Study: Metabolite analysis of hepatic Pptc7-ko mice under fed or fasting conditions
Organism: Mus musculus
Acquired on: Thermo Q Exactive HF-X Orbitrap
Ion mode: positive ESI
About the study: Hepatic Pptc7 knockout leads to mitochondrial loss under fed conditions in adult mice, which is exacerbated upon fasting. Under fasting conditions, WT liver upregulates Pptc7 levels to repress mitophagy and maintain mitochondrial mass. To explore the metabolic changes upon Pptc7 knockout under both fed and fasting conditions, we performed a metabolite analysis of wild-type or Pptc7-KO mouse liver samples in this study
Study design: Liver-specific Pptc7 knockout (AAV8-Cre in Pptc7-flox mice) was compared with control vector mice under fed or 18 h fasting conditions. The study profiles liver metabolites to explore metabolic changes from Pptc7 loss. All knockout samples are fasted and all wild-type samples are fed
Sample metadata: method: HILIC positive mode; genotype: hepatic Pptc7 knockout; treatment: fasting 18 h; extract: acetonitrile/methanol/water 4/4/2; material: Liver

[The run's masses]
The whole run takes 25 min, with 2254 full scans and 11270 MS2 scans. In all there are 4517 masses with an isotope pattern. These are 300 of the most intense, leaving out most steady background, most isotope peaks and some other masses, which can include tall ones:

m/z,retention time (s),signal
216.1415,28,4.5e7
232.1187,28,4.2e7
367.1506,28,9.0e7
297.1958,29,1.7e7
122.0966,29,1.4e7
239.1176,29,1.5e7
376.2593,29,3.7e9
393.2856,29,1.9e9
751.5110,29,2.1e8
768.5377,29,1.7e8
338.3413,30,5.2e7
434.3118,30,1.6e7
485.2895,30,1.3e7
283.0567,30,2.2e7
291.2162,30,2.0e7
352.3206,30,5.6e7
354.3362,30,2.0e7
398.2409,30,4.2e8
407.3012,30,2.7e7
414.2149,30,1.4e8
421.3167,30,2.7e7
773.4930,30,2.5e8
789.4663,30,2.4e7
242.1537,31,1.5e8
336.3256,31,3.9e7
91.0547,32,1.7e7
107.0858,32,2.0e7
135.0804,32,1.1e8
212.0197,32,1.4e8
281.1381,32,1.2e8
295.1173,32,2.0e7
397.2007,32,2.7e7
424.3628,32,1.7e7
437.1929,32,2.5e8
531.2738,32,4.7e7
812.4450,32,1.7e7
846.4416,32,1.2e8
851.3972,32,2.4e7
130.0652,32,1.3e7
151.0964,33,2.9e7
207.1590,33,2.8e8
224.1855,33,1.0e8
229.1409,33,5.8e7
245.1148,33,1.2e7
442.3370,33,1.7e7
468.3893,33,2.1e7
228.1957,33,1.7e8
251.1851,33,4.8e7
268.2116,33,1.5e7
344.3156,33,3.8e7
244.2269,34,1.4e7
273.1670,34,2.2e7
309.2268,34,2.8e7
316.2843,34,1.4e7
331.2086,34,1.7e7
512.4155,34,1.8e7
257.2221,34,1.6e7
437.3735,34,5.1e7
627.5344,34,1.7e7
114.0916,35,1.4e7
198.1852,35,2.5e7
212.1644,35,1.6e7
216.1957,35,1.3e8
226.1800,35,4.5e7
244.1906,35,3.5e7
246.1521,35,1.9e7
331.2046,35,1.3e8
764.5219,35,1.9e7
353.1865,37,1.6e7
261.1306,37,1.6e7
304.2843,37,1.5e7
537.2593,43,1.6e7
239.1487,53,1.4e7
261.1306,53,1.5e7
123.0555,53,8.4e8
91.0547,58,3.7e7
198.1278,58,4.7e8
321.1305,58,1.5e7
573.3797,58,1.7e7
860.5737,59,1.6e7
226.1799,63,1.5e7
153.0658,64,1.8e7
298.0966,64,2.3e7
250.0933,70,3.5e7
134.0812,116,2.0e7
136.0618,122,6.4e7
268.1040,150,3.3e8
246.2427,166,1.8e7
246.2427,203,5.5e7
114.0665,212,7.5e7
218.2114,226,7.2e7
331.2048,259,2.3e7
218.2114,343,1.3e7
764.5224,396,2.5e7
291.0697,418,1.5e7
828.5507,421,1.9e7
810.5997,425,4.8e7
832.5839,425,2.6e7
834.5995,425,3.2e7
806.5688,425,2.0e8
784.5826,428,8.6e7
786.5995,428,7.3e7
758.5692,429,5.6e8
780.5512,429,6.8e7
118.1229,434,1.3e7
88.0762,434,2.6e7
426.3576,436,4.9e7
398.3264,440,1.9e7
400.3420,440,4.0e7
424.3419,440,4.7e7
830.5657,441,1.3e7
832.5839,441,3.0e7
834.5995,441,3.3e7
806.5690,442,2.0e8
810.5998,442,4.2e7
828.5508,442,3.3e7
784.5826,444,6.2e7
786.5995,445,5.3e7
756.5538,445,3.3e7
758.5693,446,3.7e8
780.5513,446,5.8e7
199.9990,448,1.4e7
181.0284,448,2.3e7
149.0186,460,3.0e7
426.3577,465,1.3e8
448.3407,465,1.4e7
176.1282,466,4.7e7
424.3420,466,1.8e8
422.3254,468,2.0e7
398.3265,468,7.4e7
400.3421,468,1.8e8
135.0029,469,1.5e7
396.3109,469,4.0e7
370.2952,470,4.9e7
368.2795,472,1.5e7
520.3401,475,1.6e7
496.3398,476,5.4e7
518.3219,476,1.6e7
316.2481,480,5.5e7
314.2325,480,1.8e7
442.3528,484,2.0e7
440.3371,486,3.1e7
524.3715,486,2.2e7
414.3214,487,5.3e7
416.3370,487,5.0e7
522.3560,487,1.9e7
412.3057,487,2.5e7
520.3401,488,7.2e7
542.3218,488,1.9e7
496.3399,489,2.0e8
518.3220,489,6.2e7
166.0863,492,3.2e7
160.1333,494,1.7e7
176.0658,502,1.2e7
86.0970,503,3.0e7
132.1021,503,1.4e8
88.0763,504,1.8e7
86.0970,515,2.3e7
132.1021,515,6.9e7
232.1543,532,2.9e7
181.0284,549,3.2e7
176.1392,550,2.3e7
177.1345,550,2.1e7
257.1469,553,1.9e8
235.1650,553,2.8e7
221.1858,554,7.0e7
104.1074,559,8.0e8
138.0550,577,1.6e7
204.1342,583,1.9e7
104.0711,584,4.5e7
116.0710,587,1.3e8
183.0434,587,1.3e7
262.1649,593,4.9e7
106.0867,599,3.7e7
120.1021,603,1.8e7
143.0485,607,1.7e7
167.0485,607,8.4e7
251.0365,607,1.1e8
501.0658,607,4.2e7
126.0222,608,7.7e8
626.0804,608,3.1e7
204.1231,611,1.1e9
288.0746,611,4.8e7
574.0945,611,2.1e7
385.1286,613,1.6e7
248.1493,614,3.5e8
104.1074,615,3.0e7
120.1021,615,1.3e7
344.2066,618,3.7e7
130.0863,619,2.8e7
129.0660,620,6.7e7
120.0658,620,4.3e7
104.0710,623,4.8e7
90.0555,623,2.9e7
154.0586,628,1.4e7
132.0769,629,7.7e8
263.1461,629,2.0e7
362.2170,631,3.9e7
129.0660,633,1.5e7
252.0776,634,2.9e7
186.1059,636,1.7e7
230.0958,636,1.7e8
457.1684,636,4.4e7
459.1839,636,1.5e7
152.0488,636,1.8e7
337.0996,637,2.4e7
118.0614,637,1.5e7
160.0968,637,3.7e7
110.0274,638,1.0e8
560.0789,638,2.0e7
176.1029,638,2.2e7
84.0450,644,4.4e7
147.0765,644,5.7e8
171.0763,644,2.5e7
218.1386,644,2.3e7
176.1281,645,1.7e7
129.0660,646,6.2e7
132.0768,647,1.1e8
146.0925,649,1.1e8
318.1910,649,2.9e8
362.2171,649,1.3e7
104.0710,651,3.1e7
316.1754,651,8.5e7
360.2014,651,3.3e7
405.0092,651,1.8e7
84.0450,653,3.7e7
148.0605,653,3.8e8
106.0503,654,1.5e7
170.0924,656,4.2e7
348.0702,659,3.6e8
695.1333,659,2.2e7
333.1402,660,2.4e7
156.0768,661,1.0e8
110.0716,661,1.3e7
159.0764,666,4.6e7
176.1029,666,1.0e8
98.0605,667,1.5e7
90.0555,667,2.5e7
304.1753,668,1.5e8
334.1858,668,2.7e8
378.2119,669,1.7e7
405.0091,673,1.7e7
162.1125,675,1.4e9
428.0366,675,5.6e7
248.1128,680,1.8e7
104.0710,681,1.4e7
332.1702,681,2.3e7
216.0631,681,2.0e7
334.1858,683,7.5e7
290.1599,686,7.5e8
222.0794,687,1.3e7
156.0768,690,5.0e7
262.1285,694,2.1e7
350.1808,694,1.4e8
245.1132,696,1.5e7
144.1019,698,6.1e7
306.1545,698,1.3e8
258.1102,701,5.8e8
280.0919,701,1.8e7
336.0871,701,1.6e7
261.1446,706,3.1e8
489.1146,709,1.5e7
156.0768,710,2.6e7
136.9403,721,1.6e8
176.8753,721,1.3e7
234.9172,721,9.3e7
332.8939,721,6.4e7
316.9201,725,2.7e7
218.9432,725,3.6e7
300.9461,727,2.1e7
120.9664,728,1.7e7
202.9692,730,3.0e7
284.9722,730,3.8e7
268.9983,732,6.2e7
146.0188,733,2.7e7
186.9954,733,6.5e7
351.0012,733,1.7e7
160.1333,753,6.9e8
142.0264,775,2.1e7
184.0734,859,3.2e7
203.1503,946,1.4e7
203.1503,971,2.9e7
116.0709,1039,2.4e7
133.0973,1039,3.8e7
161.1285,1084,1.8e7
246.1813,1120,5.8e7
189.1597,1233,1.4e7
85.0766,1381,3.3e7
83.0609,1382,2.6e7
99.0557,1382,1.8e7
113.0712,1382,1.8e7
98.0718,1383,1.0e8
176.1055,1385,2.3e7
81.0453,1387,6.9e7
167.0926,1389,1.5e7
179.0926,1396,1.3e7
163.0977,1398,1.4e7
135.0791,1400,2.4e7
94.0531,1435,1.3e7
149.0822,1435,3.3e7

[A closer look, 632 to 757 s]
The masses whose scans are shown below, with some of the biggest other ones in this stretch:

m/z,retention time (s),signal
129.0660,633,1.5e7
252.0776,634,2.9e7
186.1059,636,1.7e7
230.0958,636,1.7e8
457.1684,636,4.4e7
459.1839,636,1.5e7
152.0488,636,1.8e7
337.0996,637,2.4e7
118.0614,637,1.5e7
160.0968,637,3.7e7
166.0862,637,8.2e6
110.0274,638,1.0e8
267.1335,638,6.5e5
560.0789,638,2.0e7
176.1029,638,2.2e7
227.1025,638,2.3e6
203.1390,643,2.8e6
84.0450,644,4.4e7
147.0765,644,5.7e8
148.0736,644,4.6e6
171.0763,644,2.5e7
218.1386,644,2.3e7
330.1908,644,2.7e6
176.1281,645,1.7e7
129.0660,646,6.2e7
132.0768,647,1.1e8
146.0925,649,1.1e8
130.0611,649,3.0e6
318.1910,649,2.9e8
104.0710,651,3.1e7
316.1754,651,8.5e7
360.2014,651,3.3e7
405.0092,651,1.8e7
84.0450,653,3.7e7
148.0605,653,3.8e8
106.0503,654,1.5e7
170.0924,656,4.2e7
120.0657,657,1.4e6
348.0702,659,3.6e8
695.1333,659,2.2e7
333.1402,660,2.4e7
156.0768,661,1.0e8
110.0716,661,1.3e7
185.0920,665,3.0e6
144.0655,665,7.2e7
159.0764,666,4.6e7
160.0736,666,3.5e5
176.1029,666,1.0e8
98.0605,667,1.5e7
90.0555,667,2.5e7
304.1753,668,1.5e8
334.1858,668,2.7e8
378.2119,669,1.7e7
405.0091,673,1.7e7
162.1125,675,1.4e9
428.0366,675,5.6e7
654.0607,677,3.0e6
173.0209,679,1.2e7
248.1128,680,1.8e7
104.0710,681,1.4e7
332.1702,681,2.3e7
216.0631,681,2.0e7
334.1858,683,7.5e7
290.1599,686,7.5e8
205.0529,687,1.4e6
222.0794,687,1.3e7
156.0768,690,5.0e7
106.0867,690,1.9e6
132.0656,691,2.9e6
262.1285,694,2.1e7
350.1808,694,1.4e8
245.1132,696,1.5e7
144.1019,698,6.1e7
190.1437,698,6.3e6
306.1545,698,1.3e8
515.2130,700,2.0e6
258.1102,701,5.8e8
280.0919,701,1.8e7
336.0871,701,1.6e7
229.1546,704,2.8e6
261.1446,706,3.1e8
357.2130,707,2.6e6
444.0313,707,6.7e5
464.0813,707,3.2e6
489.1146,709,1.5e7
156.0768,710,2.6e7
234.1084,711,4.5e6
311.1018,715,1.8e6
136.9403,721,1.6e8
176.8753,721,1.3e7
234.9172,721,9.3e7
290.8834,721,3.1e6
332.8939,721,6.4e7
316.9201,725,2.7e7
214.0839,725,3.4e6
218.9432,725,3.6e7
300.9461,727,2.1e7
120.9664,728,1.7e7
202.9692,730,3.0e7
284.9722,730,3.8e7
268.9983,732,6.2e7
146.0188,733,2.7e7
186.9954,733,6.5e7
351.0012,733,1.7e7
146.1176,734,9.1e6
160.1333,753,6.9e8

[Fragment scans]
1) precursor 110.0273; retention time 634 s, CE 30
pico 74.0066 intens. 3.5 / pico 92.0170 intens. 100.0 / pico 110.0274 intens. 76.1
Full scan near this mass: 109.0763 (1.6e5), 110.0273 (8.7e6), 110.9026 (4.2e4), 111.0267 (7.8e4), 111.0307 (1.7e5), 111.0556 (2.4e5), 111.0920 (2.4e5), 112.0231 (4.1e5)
C2H8NO2S+; most likely C2H7NO2S as [M+H]+. No structure assigned.
Peaks: m/z 92.0170 C2H6NOS+ (H2O lost); m/z 110.0274 C2H8NO2S+ (precursor)
Candidates for C2H7NO2S [M+H]+, with the chance of each: Hypotaurine, NCCS(=O)O (44%); 1-amino-2-sulfanylethane-1,2-diol, NC(O)C(O)S (4%); 2-amino-1-sulfanylethane-1,1-diol, NCC(O)(O)S (4%); none of these (48%)

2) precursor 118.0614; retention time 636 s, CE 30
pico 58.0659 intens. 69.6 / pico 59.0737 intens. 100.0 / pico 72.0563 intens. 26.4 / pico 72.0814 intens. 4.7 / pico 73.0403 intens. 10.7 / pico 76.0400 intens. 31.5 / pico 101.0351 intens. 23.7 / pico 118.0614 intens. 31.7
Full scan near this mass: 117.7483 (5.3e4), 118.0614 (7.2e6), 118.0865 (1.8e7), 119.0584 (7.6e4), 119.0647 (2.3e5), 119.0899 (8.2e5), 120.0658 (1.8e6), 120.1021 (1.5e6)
C3H8N3O2+; most likely C3H7N3O2 as [M+H]+. No structure assigned. The spectrum may be mixed.

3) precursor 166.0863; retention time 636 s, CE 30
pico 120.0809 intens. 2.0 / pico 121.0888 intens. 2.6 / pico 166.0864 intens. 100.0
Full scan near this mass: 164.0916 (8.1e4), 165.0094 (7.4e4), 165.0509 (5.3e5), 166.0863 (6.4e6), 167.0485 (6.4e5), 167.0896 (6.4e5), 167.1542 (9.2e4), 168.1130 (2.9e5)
C9H12NO2+; most likely C9H11NO2 as [M+H]+. No structure assigned. A better scan would help confirm this.
Peaks: m/z 120.0809 C8H10N+ (CH2O2 lost); m/z 121.0888 C8H11N+•; m/z 166.0864 C9H12NO2+ (precursor)

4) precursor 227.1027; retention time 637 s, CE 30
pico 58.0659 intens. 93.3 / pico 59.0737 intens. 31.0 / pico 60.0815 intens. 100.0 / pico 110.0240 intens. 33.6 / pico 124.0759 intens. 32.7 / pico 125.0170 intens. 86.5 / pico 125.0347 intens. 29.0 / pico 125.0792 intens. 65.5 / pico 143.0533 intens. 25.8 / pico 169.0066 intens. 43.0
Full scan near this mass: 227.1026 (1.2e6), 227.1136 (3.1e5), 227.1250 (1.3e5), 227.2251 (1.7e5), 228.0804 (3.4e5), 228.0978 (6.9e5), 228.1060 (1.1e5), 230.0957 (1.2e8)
Best ion formula, uncertain: C10H15N2O4+. A better scan would help confirm this.
Peaks: m/z 58.0659 C3H8N+; m/z 60.0815 C3H10N+; m/z 110.0240 C5H4NO2+; m/z 124.0759 C7H10NO+; m/z 125.0347 C5H5N2O2+
Candidates for C10H14N2O4 [M+H]+, with the chance of each: Porphobilinogen, NCc1[nH]cc(CCC(=O)O)c1CC(=O)O (19%); none of these (81%)

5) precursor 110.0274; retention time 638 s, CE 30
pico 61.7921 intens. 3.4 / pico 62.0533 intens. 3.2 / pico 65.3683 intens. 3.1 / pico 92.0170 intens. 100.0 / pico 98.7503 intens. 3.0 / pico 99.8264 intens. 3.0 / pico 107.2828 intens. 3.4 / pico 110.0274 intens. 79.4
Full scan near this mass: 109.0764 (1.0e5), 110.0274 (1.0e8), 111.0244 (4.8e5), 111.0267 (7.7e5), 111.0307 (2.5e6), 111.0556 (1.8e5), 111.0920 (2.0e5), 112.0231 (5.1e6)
Best ion formula, uncertain: C2H8NO2S+.
Peaks: m/z 92.0170 C2H6NOS+ (H2O lost); m/z 110.0274 C2H8NO2S+ (precursor)
Candidates for C2H7NO2S [M+H]+, with the chance of each: Hypotaurine, NCCS(=O)O (15%); none of these (85%)

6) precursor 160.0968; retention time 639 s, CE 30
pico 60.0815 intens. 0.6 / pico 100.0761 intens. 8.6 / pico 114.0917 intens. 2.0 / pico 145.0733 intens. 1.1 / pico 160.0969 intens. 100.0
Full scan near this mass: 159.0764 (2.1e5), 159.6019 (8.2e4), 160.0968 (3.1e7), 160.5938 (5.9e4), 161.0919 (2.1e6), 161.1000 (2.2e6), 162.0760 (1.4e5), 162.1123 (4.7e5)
C7H14NO3+; most likely C7H13NO3 as [M+H]+. No structure assigned.
Peaks: m/z 60.0815 C3H10N+; m/z 100.0761 C5H10NO+ (C2H4O2 lost); m/z 114.0917 C6H12NO+ (CH2O2 lost); m/z 160.0969 C7H14NO3+ (precursor)

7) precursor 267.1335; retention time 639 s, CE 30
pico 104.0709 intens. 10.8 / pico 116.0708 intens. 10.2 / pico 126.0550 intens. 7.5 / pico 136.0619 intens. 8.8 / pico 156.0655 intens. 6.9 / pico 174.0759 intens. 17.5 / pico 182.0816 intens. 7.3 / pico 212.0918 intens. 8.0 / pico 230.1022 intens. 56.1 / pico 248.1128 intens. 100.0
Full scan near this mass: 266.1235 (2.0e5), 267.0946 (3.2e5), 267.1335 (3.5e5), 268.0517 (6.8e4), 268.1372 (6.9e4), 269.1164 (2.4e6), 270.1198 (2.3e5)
Ion formula C13H19N2O4+; adduct and structure open. A better scan would help confirm this. Some main peaks are unassigned, so the spectrum may be mixed.

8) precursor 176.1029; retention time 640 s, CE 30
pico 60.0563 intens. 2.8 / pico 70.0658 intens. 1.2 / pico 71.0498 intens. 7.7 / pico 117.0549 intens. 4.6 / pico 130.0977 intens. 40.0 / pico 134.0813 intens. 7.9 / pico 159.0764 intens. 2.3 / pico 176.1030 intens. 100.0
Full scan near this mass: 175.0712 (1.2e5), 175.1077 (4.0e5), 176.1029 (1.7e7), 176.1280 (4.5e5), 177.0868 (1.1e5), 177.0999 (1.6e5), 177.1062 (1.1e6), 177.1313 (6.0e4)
Tentatively 5-Guanidino-2-hydroxypentanoic acid, N=C(N)NCCCC(O)C(=O)O (C6H13N3O3, [M+H]+).
Peaks: m/z 71.0498 C4H7O+; m/z 117.0549 C5H9O3+ (CH5N3 lost); m/z 130.0977 C5H12N3O+ (CH2O2 lost); m/z 134.0813 C5H12NO3+ (CH2N2 lost); m/z 159.0764 C6H11N2O3+ (NH3 lost); m/z 176.1030 C6H14N3O3+ (precursor)
Candidates for C6H13N3O3 [M+H]+, with the chance of each: 5-Guanidino-2-hydroxypentanoic acid, N=C(N)NCCCC(O)C(=O)O (61%); none of these (39%)

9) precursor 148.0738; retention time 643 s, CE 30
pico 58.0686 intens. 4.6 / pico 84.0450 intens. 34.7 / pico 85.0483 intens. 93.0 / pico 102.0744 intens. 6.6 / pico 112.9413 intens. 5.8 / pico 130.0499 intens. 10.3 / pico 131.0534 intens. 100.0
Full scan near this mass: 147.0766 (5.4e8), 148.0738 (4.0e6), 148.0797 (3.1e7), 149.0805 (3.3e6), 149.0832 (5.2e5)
Small ions: 84.0450 C4H6NO+. Commonly read as 84.0450 (glutamate or glutamine fragment), though other structures fit. The spectrum may be mixed.

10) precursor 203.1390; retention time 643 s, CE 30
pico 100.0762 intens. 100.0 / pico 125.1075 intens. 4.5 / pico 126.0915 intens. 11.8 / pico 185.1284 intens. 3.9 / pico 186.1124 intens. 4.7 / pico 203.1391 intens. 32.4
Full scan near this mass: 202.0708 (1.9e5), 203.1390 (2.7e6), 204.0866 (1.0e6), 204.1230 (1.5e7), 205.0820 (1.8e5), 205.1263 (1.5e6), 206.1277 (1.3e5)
Tentatively N-Acetylisoputreanine, CC(=O)NCCCNCCCC(=O)O (C9H18N2O3, [M+H]+). Likely class: Carboxylic acids and derivatives.
Peaks: m/z 100.0762 C5H10NO+; m/z 125.1075 C7H13N2+ (C2H6O3 lost); m/z 126.0915 C7H12NO+ (C2H7NO2 lost); m/z 186.1124 C9H16NO3+ (NH3 lost); m/z 203.1391 C9H19N2O3+ (precursor)
Candidates for C9H18N2O3 [M+H]+, with the chance of each: N-Acetylisoputreanine, CC(=O)NCCCNCCCC(=O)O (68%); none of these (32%)

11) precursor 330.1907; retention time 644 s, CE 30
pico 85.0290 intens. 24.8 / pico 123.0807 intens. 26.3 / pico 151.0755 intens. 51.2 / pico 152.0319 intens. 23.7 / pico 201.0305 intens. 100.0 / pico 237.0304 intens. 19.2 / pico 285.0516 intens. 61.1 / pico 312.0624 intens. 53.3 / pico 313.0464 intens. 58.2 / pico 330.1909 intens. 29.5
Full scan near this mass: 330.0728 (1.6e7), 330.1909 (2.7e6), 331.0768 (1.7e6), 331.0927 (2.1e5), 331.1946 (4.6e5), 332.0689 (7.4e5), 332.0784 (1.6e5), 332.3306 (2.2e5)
Ion formula C16H28NO6+; adduct and structure open. A better scan would help confirm this. Some main peaks are unassigned, so the spectrum may be mixed. The spectrum may be mixed.

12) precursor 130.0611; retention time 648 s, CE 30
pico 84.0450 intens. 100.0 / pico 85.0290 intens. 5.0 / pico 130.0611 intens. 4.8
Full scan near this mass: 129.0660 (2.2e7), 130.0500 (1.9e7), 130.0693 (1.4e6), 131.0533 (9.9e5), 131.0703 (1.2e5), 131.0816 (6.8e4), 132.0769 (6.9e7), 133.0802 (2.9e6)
Ion formula C4H8N3O2+; adduct and structure open. The spectrum may be mixed.

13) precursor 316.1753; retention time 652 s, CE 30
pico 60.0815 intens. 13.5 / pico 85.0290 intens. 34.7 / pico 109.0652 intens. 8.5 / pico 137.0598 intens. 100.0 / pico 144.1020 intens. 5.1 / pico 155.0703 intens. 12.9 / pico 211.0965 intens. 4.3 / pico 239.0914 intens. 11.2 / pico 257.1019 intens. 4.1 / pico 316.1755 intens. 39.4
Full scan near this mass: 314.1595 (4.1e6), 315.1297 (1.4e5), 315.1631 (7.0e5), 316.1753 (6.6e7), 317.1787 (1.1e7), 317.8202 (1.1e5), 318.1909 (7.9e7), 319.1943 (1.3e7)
Tentatively the lipid CAR 8:2;O2 (C15H25NO6, [M+H]+).
Peaks: m/z 60.0815 C3H10N+; m/z 85.0290 C4H5O2+; m/z 109.0652 C7H9O+; m/z 137.0598 C8H9O2+; m/z 144.1020 C7H14NO2+; m/z 155.0703 C8H11O3+; m/z 211.0965 C11H15O4+; m/z 239.0914 C12H15O5+; m/z 257.1019 C12H17O6+ (C3H9N lost); m/z 316.1755 C15H26NO6+ (precursor)

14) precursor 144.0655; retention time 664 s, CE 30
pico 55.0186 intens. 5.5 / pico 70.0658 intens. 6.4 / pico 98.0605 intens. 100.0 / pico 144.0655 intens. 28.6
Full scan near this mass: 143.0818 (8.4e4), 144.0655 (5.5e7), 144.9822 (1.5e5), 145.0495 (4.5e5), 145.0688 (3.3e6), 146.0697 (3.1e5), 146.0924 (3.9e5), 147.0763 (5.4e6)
Ion formula C6H10NO3+; adduct and structure open.
Peaks: m/z 55.0186 C3H3O+ (C3H7NO2 lost); m/z 70.0658 C4H8N+ (C2H2O3 lost); m/z 98.0605 C5H8NO+ (CH2O2 lost); m/z 144.0655 C6H10NO3+ (precursor)

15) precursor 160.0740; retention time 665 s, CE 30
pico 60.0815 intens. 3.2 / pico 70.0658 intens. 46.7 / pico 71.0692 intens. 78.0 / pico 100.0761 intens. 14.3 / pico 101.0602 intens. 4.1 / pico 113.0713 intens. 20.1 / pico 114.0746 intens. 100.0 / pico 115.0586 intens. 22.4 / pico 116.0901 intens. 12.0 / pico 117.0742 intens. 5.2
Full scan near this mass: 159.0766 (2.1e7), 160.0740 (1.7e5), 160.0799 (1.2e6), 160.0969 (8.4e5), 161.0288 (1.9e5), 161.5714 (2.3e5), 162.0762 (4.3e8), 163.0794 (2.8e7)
Small ions: 113.0713 C5H9N2O+, 70.0658 C4H8N+. Commonly read as 70.0658 (proline immonium), though other structures fit. The spectrum may be mixed.

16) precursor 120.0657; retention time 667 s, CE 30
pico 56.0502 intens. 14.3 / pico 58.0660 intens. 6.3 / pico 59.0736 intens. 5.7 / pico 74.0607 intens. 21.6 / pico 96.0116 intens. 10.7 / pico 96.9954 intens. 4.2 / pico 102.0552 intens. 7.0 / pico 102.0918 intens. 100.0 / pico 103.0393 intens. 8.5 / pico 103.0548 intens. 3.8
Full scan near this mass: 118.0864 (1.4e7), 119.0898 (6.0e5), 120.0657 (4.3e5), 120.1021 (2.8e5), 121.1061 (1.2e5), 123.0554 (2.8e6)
Best ion formula, uncertain: C4H10NO3+. This ion alone may not settle the call.

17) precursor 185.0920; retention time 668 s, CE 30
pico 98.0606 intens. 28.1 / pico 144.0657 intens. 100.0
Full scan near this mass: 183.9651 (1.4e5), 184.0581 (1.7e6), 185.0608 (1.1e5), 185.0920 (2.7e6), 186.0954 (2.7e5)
Ion formula C8H13N2O3+; adduct and structure open.
Peaks: m/z 98.0606 C5H8NO+ (C3H5NO2 lost); m/z 144.0657 C6H10NO3+ (C2H3N lost)

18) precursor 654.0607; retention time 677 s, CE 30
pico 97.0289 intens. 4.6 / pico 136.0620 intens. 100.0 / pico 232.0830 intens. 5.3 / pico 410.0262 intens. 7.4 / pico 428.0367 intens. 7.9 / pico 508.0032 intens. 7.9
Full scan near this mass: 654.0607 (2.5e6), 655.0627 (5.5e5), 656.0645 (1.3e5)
C16H27N5O17P3+; most likely C16H26N5O17P3 as [M+H]+. No structure assigned. Likely class: Purine nucleotides.
Peaks: m/z 97.0289 C5H5O2+; m/z 136.0620 C5H6N5+
Candidates for C16H26N5O17P3 [M+H]+, with the chance of each: COC1OC(COP(=O)(O)OP(=O)(O)OCC2OC(n3cnc4c(N)ncnc43)C(OP(=O)(O)O)C2O)C(O)C1O (in silico) (9%); CC1OC(OP(=O)(O)OP(=O)(O)OCC2OC(n3cnc4c(N)ncnc43)C(O)C2OP(=O)(O)O)C(O)C(O)C1O (in silico) (5%); CC1OC(OP(=O)(O)OP(=O)(O)OCC2OC(n3cnc4c(N)ncnc43)C(OP(=O)(O)O)C2O)C(O)C(O)C1O (in silico) (5%); none of these (81%)

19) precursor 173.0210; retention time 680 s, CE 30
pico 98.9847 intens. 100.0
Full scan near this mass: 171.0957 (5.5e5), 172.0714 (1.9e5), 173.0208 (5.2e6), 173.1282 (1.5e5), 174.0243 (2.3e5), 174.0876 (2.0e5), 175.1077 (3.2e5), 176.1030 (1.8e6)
Ion formula C3H10O6P+; adduct and structure open. May be an in-source fragment.
Peaks: m/z 98.9847 H4O4P+ (C3H6O2 lost)

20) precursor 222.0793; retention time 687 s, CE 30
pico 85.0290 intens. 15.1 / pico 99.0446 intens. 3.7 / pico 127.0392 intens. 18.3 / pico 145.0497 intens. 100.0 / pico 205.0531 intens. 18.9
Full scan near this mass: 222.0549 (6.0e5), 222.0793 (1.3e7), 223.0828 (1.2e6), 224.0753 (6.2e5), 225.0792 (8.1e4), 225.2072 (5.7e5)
Formula C8H15NO4S ([M+H]+), rings plus double bonds: 2. No structure assigned.
Peaks: m/z 85.0290 C4H5O2+; m/z 127.0392 C6H7O3+; m/z 145.0497 C6H9O4+ (C2H7NS lost); m/z 205.0531 C8H13O4S+ (NH3 lost)

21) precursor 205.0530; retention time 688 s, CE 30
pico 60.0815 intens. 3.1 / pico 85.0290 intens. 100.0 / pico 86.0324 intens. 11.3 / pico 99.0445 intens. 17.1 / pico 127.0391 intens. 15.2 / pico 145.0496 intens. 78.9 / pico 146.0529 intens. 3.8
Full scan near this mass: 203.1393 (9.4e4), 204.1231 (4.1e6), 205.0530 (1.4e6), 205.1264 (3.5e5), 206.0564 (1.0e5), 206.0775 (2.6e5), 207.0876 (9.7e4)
Appears at about the same time as scan 20, and the two masses fit one molecule, C8H15NO4S, as [M+H]+ there and [M+H-NH3]+ here. Going by this scan only: Tentative formulas, best first: C8H13O4S+ 0.88. If C8H13O4S+: assigned product ions: 145.0496 C6H9O4+, 127.0391 C6H7O3+, 99.0445 C5H7O2+, 85.0290 C4H5O2+.

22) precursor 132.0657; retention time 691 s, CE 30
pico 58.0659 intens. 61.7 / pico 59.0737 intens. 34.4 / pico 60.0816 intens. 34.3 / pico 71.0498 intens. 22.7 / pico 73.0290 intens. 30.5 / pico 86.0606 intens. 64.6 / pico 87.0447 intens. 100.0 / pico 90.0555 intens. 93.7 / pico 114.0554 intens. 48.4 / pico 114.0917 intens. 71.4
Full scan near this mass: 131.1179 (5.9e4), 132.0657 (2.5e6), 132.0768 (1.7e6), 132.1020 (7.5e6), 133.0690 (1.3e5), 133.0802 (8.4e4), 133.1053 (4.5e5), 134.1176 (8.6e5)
C5H10NO3+; most likely C5H9NO3 as [M+H]+. No structure assigned. Likely class: Carboxylic acids and derivatives.
Peaks: m/z 58.0659 C3H8N+ (C2H2O3 lost); m/z 60.0816 C3H10N+ (C2O3 lost); m/z 71.0498 C4H7O+ (CH3NO2 lost); m/z 73.0290 C3H5O2+ (C2H5NO lost); m/z 86.0606 C4H8NO+ (CH2O2 lost); m/z 87.0447 C4H7O2+ (CH3NO lost); m/z 90.0555 C3H8NO2+ (C2H2O lost); m/z 114.0554 C5H8NO2+ (H2O lost)
Candidates for C5H9NO3 [M+H]+, with the chance of each: N-acetylalanine, CC(=O)NC(C)C(=O)O (13%); none of these (87%)

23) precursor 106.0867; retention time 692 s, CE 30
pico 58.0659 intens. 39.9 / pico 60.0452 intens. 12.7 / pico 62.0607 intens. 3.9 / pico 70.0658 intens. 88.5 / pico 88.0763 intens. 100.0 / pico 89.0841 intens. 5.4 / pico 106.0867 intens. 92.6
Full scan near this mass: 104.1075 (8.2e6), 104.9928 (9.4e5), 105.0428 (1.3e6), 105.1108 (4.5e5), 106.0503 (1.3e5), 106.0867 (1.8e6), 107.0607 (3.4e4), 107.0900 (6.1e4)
C4H12NO2+; most likely C4H11NO2 as [M+H]+. No structure assigned.
Peaks: m/z 58.0659 C3H8N+ (CH4O2 lost); m/z 60.0452 C2H6NO+ (C2H6O lost); m/z 70.0658 C4H8N+ (2 H2O lost); m/z 88.0763 C4H10NO+ (H2O lost); m/z 106.0867 C4H12NO2+ (precursor)
Candidates for C4H11NO2 [M+H]+, with the chance of each: Diethanolamine, OCCNCCO (39%); none of these (61%)

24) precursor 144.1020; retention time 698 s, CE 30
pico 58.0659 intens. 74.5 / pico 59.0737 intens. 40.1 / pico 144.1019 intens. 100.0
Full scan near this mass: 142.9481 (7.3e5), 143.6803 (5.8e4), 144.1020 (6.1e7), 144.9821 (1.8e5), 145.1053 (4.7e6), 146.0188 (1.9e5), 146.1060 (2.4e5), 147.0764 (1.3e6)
Ion formula C7H14NO2+; adduct and structure open.
Peaks: m/z 58.0659 C3H8N+ (C4H6O2 lost); m/z 144.1019 C7H14NO2+ (precursor)

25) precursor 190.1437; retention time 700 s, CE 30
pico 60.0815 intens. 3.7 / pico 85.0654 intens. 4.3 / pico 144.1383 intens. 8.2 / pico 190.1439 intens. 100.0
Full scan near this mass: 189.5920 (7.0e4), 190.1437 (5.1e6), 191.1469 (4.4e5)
Ion formula C9H20NO3+; adduct and structure open.
Peaks: m/z 60.0815 C3H10N+; m/z 85.0654 C5H9O+; m/z 144.1383 C8H18NO+ (CH2O2 lost); m/z 190.1439 C9H20NO3+ (precursor)

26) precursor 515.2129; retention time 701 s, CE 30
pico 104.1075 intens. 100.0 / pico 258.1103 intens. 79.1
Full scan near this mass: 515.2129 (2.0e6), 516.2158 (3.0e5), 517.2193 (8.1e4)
Ion formula C16H41N2O12P2+; adduct and structure open. Likely class: Glycerophospholipids.
Peaks: m/z 104.1075 C5H14NO+; m/z 258.1103 C8H21NO6P+

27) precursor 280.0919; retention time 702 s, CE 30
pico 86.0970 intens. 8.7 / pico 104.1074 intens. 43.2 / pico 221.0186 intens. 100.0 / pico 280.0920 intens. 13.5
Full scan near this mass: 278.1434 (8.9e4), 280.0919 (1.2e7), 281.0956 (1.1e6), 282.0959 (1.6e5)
Best structure, with high confidence: Glycero-3-phosphocholine, C[N+](C)(C)CCOP(=O)([O-])OCC(O)CO (C8H20NO6P, [M+Na]+). Likely class: Glycerophospholipids.
Peaks: m/z 86.0970 C5H12N+; m/z 104.1074 C5H14NO+ choline; m/z 221.0186 C5H11NaO6P+ (piece *CCOP(=O)([O-])OCC(O)CO); m/z 280.0920 C8H20NNaO6P+ (precursor)
Candidates for C8H20NO6P [M+Na]+, with the chance of each: Glycero-3-phosphocholine, C[N+](C)(C)CCOP(=O)([O-])OCC(O)CO (98%); none of these (2%)

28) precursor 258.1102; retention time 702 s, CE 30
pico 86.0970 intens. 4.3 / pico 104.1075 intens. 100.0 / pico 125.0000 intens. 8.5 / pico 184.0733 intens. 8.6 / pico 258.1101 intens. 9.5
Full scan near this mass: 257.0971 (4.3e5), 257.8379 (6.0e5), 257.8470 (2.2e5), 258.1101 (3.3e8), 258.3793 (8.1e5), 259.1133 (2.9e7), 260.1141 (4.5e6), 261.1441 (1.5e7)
Appears at about the same time as scan 27, and the two masses fit one molecule, C8H20NO6P, as [M+Na]+ there and [M+H]+ here. From this scan alone: [M]+ of Glycero-3-phosphocholine (C8H21NO6P); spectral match. C[N+](C)(C)CCOP(=O)(O)OCC(O)CO.
Peaks: m/z 86.0970 C5H12N+; m/z 104.1075 C5H14NO+; m/z 125.0000 C2H6O4P+; m/z 184.0733 C5H15NO4P+ (C3H6O2 lost); m/z 258.1101 C8H21NO6P+ (precursor)

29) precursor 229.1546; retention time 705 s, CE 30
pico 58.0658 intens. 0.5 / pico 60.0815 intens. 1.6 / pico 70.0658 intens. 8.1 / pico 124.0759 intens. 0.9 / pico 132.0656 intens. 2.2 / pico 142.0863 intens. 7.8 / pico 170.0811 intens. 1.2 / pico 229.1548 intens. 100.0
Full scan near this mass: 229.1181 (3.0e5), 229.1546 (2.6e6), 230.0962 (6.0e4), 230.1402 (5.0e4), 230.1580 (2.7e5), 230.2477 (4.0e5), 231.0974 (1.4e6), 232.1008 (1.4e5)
Ion formula C11H21N2O3+; adduct and structure open. Likely class: Carboxylic acids and derivatives.
Peaks: m/z 58.0658 C3H8N+; m/z 60.0815 C3H10N+; m/z 70.0658 C4H8N+; m/z 124.0759 C7H10NO+; m/z 132.0656 C5H10NO3+ (C6H11N lost); m/z 142.0863 C7H12NO2+ (C4H9NO lost); m/z 170.0811 C8H12NO3+ (C3H9N lost); m/z 229.1548 C11H21N2O3+ (precursor)

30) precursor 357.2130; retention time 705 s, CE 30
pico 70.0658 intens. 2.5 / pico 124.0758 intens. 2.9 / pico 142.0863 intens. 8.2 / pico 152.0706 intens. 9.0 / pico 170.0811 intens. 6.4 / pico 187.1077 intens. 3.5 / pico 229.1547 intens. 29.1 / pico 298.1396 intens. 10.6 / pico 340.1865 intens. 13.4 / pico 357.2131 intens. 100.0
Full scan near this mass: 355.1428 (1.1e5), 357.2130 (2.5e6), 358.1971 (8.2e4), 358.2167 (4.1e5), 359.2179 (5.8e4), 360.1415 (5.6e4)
Best ion formula, uncertain: C16H29N4O5+. Likely class: Carboxylic acids and derivatives.
Peaks: m/z 70.0658 C4H8N+; m/z 124.0758 C7H10NO+; m/z 142.0863 C7H12NO2+; m/z 152.0706 C8H10NO2+; m/z 170.0811 C8H12NO3+; m/z 187.1077 C8H15N2O3+; m/z 229.1547 C11H21N2O3+; m/z 357.2131 C16H29N4O5+ (precursor)

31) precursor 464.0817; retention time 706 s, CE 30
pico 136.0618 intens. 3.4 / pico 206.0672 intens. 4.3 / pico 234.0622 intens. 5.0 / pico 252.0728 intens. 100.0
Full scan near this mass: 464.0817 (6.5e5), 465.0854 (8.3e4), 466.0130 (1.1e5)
2-[[9-[(2S,3S,4R,5R)-3,4-dihydroxy-5-(phosphonooxymethyl)oxolan-2-yl]purin-6-yl]amino]butanedioic acid, C14H18N5O11P, [M+H]+, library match (level 2). SMILES O=C(O)CC(Nc1ncnc2c1ncn2C1OC(COP(=O)(O)O)C(O)C1O)C(=O)O No standard was run, so an isomer is possible. Compound class: Nucleosides, nucleotides, and analogues > Purine nucleotides.

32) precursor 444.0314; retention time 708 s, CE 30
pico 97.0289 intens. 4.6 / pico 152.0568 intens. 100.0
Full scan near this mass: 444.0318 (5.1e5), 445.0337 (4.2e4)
C10H16N5O11P2+; most likely C10H15N5O11P2 as [M+H]+. No structure assigned. Likely class: Purine nucleotides.
Peaks: m/z 97.0289 C5H5O2+

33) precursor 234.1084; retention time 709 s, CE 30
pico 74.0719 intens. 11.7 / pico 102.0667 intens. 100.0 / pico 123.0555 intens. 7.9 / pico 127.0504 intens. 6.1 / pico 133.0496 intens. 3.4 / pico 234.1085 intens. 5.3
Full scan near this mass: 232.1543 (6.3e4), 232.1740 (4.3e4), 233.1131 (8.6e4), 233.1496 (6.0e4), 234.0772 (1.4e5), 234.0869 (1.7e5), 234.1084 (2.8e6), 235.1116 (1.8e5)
C8H16N3O5+; most likely C8H15N3O5 as [M+H]+. No structure assigned.
Peaks: m/z 102.0667 C3H8N3O+; m/z 123.0555 C6H7N2O+; m/z 127.0504 C5H7N2O2+; m/z 234.1085 C8H16N3O5+ (precursor)

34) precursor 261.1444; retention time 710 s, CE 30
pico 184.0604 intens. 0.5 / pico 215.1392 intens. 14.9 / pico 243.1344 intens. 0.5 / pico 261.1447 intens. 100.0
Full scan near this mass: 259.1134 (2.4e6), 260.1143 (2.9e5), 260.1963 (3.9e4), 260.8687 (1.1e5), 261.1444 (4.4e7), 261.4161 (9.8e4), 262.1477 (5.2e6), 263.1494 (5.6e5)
Ion formula C11H21N2O5+; adduct and structure open. Likely class: Carboxylic acids and derivatives.
Peaks: m/z 215.1392 C10H19N2O3+ (CH2O2 lost); m/z 261.1447 C11H21N2O5+ (precursor)

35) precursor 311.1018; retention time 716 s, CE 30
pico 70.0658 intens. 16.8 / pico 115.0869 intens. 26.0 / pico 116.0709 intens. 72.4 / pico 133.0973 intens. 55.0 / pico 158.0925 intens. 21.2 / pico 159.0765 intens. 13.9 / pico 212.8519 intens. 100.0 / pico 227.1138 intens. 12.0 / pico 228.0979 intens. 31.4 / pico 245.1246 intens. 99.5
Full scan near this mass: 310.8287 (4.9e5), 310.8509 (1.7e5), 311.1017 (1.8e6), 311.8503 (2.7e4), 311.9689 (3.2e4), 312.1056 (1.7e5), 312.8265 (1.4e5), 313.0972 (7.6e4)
C9H19N4O6S+; most likely C9H18N4O6S as [M+H]+. No structure assigned. Likely class: Carboxylic acids and derivatives.
Peaks: m/z 70.0658 C4H8N+; m/z 115.0869 C5H11N2O+; m/z 116.0709 C5H10NO2+; m/z 133.0973 C5H13N2O2+; m/z 158.0925 C6H12N3O2+; m/z 159.0765 C6H11N2O3+; m/z 227.1138 C9H15N4O3+; m/z 228.0979 C9H14N3O4+; m/z 245.1246 C9H17N4O4+ (H2O2S lost)
Candidates for C9H18N4O6S [M+H]+, with the chance of each: N=C(NCCCC(N)C(=O)O)NC(CS(=O)O)C(=O)O (in silico) (12%); none of these (88%)

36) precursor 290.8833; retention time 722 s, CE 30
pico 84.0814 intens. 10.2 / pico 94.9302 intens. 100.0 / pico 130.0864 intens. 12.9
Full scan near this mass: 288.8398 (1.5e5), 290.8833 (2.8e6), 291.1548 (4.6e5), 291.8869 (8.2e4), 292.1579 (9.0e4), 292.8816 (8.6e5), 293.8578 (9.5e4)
Small ions: 84.0814 C5H10N+.

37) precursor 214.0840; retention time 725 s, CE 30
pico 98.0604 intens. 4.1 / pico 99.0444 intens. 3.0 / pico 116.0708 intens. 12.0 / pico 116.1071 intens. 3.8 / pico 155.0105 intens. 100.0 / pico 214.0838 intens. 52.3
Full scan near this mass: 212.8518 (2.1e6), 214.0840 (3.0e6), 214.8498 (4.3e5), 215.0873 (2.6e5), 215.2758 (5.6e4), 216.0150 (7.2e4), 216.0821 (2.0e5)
Ion formula C8H17KNO3+; adduct and structure open. This ion alone may not settle the call.
Peaks: m/z 98.0604 C5H8NO+; m/z 116.0708 C5H10NO2+ (C3H7KO lost); m/z 155.0105 C5H8KO3+ (C3H9N lost); m/z 214.0838 C8H17KNO3+ (precursor)

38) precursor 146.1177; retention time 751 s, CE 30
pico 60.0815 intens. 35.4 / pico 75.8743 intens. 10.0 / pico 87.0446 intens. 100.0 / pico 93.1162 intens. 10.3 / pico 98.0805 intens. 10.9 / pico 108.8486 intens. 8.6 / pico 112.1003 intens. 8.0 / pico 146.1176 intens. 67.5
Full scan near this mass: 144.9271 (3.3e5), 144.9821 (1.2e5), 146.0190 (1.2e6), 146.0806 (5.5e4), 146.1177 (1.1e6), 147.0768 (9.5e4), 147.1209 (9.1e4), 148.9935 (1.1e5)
Ion formula C7H16NO2+; adduct and structure open.
Peaks: m/z 60.0815 C3H10N+ (C4H6O2 lost); m/z 87.0446 C4H7O2+ (C3H9N lost); m/z 146.1176 C7H16NO2+ (precursor)

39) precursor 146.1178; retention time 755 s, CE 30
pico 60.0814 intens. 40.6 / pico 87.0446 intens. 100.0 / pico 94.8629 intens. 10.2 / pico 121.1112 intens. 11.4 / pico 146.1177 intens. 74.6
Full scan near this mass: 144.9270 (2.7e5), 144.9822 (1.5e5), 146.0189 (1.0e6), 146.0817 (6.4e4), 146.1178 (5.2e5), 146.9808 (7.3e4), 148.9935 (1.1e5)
Ion formula C7H16NO2+; adduct and structure open.
Peaks: m/z 60.0814 C3H10N+ (C4H6O2 lost); m/z 87.0446 C4H7O2+ (C3H9N lost); m/z 146.1177 C7H16NO2+ (precursor)

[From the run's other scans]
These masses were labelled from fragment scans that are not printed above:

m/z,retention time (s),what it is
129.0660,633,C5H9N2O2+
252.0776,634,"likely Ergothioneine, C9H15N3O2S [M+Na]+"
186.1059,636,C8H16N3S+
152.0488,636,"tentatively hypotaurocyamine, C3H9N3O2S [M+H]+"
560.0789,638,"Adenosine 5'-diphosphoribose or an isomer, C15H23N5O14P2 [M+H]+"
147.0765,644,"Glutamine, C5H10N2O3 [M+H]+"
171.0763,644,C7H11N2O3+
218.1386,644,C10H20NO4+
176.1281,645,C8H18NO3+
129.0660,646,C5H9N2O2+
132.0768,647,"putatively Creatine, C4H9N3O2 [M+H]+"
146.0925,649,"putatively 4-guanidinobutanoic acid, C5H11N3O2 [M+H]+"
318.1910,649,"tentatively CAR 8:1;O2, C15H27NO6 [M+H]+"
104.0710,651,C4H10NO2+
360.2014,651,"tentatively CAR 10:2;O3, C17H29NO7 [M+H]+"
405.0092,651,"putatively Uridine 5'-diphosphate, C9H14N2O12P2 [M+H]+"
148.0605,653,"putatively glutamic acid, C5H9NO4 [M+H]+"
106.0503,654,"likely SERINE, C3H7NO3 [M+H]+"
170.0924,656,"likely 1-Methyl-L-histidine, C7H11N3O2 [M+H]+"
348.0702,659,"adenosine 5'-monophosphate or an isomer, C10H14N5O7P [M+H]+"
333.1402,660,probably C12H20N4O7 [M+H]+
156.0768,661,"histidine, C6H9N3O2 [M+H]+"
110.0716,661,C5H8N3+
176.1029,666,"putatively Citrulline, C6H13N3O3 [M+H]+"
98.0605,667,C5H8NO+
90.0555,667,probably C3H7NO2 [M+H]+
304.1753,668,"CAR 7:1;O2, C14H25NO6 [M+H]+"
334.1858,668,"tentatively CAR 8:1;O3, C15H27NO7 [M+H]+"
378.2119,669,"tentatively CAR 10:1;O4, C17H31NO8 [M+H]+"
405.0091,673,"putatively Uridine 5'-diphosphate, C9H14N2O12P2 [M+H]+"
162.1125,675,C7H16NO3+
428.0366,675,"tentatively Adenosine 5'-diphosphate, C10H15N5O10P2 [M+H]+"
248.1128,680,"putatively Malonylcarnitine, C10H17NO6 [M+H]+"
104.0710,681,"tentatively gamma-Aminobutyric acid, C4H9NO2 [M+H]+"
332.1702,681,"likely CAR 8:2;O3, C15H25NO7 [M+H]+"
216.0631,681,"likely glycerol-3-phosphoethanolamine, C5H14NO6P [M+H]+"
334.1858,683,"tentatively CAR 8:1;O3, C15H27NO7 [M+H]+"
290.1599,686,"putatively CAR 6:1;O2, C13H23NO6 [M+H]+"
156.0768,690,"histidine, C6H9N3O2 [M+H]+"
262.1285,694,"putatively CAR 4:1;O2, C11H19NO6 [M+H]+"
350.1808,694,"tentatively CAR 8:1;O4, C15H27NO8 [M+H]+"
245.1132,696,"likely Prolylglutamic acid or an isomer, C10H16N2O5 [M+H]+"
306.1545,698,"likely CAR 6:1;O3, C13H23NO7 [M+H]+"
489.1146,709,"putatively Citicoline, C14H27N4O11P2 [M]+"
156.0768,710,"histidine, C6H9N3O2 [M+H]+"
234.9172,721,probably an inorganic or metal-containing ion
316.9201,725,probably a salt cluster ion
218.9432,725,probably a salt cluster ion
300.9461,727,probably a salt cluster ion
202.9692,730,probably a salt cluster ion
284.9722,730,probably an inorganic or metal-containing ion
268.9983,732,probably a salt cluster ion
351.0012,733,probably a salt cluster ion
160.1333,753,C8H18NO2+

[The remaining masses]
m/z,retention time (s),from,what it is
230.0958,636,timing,probably [M+H]+ of the molecule that gives 252.0776 (likely Ergothioneine)
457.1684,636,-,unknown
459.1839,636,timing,probably [2M+H]+ of the molecule that gives 252.0776 (likely Ergothioneine)
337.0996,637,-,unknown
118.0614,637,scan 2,probably C3H7N3O2 [M+H]+ (the spectrum may be mixed)
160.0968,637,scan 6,"probably C7H13NO3 [M+H]+, in a PEG-type series, so probably a contaminant"
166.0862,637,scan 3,probably C9H11NO2 [M+H]+
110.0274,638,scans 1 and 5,probably C2H7NO2S [M+H]+
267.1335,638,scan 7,probably C13H19N2O4+ (the spectrum may be mixed)
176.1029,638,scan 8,"tentatively 5-Guanidino-2-hydroxypentanoic acid, C6H13N3O3 [M+H]+"
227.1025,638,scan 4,tentatively C10H15N2O4+
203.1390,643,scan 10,"tentatively N-Acetylisoputreanine, C9H18N2O3 [M+H]+"
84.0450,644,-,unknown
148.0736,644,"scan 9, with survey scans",probably an isotope peak of 147.0765
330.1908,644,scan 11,probably C16H28NO6+ (the spectrum may be mixed)
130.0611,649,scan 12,probably C4H8N3O2+ (the spectrum may be mixed)
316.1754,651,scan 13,"tentatively CAR 8:2;O2, C15H25NO6 [M+H]+"
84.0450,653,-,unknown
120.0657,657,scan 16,tentatively C4H10NO3+
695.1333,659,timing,probably [2M+H]+ of the molecule that gives 348.0702 (adenosine 5'-monophosphate or an isomer)
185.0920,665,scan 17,C8H13N2O3+
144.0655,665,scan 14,C6H10NO3+
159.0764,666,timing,probably [M+H-NH3]+ of the molecule that gives 176.1029 (putatively Citrulline)
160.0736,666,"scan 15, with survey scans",probably an isotope peak of 159.0764
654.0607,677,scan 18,probably C16H26N5O17P3 [M+H]+
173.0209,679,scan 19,C3H10O6P+
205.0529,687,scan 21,unknown
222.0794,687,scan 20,probably C8H15NO4S [M+H]+
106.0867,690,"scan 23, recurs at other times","probably C4H11NO2 [M+H]+ (perhaps background, or a peak's tail)"
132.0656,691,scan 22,probably C5H9NO3 [M+H]+
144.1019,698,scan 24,C7H14NO2+
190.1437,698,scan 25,C9H20NO3+
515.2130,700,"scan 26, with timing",probably [2M+H]+ of the molecule that gives 280.0919 (Glycero-3-phosphocholine)
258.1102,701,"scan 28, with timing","putatively Glycero-3-phosphocholine, C8H21NO6P [M]+, though it may just be [M+H]+ of the molecule that gives 280.0919 (Glycero-3-phosphocholine)"
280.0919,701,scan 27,"Glycero-3-phosphocholine, C8H20NO6P [M+Na]+"
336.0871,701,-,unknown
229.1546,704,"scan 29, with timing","C11H21N2O3+, probably an in-source fragment of the molecule that gives 357.2130 (tentatively C16H29N4O5+)"
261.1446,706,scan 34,C11H21N2O5+
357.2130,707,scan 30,tentatively C16H29N4O5+
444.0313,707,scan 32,probably C10H15N5O11P2 [M+H]+
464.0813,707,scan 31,"putatively 2-[[9-[(2S,3S,4R,5R)-3,4-dihydroxy-5-(phosphonooxymethyl)oxolan-2-yl]purin-6-yl]amino]butanedioic acid, C14H18N5O11P [M+H]+"
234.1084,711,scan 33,probably C8H15N3O5 [M+H]+
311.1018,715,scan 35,probably C9H18N4O6S [M+H]+
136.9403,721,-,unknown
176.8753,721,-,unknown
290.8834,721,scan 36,unknown
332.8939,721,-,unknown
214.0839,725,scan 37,probably C8H17KNO3+
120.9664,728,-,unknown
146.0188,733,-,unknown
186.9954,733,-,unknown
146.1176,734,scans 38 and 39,C7H16NO2+

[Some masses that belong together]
- At 634 s, 3 masses probably come from one molecule, likely Ergothioneine (C9H15N3O2S): 252.0776 [M+Na]+, 230.0958 [M+H]+ and 459.1839 [2M+H]+.
- At 659 s, 2 masses probably come from one molecule, adenosine 5'-monophosphate or an isomer (C10H14N5O7P): 348.0702 [M+H]+ and 695.1333 [2M+H]+.
- At 666 s, 2 masses probably come from one molecule, putatively Citrulline (C6H13N3O3): 176.1029 [M+H]+ and 159.0764 [M+H-NH3]+.
- At 701 s, 2 masses probably come from one molecule, Glycero-3-phosphocholine (C8H20NO6P): 280.0919 [M+Na]+ and 515.2130 [2M+H]+.